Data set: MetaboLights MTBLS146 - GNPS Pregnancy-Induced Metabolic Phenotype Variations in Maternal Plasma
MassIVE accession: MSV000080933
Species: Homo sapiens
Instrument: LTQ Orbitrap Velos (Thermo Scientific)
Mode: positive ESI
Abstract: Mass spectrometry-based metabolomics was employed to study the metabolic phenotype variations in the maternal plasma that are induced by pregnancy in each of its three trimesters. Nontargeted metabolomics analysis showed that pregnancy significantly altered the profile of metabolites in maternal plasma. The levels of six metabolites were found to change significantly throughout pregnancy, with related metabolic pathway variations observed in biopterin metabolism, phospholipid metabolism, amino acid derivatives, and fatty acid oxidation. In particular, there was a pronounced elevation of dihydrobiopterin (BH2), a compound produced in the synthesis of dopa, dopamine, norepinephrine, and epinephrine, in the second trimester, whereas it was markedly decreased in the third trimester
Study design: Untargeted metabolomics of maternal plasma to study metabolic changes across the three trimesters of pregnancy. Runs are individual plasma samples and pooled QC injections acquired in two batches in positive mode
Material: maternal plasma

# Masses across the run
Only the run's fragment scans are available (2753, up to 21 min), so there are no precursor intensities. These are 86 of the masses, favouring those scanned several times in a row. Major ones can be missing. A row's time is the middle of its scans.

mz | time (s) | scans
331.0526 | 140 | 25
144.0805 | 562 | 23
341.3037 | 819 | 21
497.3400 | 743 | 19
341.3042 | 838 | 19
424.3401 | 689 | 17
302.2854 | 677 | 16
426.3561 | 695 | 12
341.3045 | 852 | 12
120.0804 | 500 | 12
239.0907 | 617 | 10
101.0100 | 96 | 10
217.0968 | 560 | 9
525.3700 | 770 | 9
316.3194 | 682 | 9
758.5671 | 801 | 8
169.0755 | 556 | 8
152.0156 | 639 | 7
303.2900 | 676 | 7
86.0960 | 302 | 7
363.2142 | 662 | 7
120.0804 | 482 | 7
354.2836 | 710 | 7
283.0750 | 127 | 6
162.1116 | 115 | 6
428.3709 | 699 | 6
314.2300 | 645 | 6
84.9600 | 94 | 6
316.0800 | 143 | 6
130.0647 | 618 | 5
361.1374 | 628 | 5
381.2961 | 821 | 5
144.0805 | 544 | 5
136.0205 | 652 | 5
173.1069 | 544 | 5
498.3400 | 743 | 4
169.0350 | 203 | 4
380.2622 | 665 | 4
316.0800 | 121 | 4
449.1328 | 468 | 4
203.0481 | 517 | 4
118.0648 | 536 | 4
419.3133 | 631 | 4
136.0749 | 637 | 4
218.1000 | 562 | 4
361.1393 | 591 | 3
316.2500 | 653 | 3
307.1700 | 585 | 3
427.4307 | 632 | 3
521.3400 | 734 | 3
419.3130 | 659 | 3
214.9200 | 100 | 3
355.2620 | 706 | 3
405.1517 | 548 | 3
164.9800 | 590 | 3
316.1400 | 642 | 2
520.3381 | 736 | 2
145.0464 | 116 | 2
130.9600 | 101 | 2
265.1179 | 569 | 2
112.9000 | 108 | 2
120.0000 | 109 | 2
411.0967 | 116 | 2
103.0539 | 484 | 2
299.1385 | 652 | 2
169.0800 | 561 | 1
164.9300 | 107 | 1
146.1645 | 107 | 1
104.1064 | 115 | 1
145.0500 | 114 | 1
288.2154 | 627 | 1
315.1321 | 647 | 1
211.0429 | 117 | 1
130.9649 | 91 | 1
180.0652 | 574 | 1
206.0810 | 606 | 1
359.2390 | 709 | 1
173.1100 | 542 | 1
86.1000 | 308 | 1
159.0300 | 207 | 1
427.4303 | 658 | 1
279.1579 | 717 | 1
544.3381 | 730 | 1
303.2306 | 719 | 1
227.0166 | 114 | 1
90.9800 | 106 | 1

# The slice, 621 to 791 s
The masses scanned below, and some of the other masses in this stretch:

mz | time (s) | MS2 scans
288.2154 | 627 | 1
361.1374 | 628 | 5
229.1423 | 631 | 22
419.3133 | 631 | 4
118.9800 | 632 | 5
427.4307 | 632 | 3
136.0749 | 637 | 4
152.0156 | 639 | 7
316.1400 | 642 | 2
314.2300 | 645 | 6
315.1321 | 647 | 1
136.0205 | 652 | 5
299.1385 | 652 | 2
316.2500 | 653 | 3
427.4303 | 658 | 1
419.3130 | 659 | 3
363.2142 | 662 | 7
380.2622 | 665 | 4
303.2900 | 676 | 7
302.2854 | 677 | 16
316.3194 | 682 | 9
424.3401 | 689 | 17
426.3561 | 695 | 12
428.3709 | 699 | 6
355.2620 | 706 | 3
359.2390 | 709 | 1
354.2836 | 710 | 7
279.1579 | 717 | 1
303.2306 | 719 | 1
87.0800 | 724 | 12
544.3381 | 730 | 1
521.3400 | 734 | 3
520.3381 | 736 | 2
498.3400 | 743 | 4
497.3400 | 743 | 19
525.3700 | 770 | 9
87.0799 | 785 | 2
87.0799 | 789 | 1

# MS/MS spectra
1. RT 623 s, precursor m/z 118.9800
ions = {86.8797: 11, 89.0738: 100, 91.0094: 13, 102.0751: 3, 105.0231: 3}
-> Likely inorganic or metal-containing ion. This scan alone may not settle the call.

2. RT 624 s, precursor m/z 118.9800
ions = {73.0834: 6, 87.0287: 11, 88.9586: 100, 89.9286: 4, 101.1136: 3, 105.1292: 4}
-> Likely inorganic or metal-containing ion. This scan alone may not settle the call.

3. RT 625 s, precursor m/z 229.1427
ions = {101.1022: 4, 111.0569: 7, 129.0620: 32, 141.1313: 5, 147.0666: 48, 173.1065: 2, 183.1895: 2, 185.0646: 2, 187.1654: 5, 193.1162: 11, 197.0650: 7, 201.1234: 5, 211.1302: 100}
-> Tentative composition C12H21O4+. This scan alone may not settle the call.

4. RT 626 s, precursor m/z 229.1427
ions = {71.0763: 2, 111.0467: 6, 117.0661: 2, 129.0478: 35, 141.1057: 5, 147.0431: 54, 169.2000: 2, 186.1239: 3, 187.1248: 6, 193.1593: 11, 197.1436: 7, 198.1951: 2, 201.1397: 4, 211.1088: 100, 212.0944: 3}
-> Tentative composition C12H21O4+. This scan alone may not settle the call. Some main peaks are unassigned, so the spectrum may be mixed.

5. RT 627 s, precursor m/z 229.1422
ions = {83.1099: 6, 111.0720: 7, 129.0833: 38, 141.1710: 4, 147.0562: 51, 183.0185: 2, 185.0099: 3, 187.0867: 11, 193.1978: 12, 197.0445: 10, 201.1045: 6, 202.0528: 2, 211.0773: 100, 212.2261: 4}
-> Tentative composition C12H21O4+. This scan alone may not settle the call. Some main peaks are unassigned, so the spectrum may be mixed.

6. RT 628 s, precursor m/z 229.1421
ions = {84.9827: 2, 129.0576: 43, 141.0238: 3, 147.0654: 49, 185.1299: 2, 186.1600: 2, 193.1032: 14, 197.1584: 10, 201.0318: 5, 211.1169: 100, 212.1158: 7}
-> The ion is C12H21O4+. This scan alone may not settle the call. Some main peaks are unassigned, so the spectrum may be mixed.

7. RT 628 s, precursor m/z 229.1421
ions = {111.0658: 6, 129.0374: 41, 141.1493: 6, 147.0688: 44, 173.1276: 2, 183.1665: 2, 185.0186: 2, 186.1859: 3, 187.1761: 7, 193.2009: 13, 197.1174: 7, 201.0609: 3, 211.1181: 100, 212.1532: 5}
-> The ion is C12H21O4+. This scan alone may not settle the call. Some main peaks are unassigned, so the spectrum may be mixed.

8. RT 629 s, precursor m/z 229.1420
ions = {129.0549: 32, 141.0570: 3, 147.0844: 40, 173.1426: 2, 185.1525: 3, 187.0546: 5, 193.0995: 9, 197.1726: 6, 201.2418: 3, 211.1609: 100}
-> Tentative composition C12H21O4+. This scan alone may not settle the call. Some main peaks are unassigned, so the spectrum may be mixed.

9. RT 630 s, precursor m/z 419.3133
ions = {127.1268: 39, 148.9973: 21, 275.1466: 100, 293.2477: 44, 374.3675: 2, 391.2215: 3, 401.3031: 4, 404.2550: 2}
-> Tentative composition C26H43O4+. This scan alone may not settle the call. Some main peaks are unassigned, so the spectrum may be mixed.

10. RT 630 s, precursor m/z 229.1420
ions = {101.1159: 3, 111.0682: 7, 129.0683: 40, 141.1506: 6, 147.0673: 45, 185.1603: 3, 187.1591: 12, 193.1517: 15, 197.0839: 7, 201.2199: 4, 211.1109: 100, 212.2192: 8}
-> Tentative composition C12H21O4+. This scan alone may not settle the call. Some main peaks are unassigned, so the spectrum may be mixed.

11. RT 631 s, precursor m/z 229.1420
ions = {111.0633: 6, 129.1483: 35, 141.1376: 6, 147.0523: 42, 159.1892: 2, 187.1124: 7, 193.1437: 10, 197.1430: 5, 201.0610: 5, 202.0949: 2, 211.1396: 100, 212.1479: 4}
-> Tentative composition C12H21O4+. This scan alone may not settle the call. Some main peaks are unassigned, so the spectrum may be mixed.

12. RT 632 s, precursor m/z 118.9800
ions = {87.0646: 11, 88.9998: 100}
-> Likely inorganic or metal-containing ion. This scan alone may not settle the call.

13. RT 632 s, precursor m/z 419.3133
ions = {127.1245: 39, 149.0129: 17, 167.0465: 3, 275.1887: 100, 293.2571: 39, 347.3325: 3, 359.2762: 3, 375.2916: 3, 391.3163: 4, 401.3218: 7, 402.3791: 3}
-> Tentative composition C26H43O4+. This scan alone may not settle the call. Some main peaks are unassigned, so the spectrum may be mixed.

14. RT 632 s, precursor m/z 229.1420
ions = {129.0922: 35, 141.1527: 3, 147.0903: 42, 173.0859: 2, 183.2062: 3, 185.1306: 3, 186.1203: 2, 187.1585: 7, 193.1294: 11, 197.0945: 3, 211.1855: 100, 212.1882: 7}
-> Tentative composition C12H21O4+. This scan alone may not settle the call. Some main peaks are unassigned, so the spectrum may be mixed.

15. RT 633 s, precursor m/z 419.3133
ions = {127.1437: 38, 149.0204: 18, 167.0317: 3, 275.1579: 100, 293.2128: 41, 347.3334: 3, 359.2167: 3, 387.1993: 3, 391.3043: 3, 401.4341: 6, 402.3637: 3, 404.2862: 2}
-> Tentative composition C26H43O4+. This scan alone may not settle the call. Some main peaks are unassigned, so the spectrum may be mixed.

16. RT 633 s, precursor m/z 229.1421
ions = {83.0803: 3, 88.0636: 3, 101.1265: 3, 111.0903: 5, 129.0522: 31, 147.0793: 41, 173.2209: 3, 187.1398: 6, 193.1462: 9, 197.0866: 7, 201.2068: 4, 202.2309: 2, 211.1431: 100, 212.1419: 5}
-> Tentative composition C12H21O4+. This scan alone may not settle the call. Some main peaks are unassigned, so the spectrum may be mixed.

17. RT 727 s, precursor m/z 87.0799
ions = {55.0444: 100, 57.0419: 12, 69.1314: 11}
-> Tentative composition C5H11O+. This scan alone may not settle the call. Some main peaks are unassigned, so the spectrum may be mixed.

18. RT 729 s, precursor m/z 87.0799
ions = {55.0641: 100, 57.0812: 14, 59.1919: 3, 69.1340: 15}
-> Tentative composition C5H11O+. This scan alone may not settle the call. Some main peaks are unassigned, so the spectrum may be mixed.

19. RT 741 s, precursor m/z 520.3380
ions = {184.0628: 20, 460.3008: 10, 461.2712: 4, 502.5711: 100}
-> Tentative composition C26H51NO7P+. This scan alone may not settle the call. Some main peaks are unassigned, so the spectrum may be mixed.

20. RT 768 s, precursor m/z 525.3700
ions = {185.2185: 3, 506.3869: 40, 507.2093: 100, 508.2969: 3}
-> Tentative composition C26H55NO7P+. What was isolated is the M+1 isotope of that ion.

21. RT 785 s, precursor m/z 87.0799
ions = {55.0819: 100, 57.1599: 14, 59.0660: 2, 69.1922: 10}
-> Tentative composition C5H11O+. This scan alone may not settle the call. Some main peaks are unassigned, so the spectrum may be mixed.

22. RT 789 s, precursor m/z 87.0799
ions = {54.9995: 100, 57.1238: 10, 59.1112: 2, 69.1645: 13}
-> Tentative composition C5H11O+. This scan alone may not settle the call. Some main peaks are unassigned, so the spectrum may be mixed.

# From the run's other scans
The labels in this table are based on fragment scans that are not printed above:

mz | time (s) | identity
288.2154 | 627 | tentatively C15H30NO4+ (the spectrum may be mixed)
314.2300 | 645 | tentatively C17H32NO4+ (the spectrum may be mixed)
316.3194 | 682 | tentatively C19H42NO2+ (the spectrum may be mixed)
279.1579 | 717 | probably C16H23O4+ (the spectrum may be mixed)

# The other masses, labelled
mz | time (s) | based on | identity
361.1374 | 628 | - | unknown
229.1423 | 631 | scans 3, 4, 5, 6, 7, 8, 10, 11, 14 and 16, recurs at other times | tentatively C12H21O4+ (perhaps background, or a peak's tail)
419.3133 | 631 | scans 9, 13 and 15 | tentatively C26H43O4+ (the spectrum may be mixed)
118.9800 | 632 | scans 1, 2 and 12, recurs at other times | probably an inorganic or metal-containing ion (perhaps background, or a peak's tail)
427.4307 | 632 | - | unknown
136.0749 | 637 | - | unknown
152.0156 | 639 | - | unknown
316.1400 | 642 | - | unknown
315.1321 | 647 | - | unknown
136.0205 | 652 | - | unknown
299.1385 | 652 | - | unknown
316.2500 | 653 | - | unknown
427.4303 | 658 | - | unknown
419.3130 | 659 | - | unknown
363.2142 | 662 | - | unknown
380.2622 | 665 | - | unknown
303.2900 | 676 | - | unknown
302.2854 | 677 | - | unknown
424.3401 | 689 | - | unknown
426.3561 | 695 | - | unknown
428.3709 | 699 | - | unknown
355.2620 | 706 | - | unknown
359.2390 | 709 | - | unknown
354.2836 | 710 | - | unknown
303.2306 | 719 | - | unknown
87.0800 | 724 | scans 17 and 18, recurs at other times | tentatively C5H11O+ (the spectrum may be mixed) (perhaps background, or a peak's tail)
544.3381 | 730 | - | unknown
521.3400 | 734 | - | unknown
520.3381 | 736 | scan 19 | tentatively C26H51NO7P+ (the spectrum may be mixed)
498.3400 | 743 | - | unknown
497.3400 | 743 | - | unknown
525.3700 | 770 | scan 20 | perhaps an isotope peak of C26H55NO7P+
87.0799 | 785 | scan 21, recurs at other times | tentatively C5H11O+ (the spectrum may be mixed) (perhaps background, or a peak's tail)
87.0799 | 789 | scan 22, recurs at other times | tentatively C5H11O+ (the spectrum may be mixed) (perhaps background, or a peak's tail)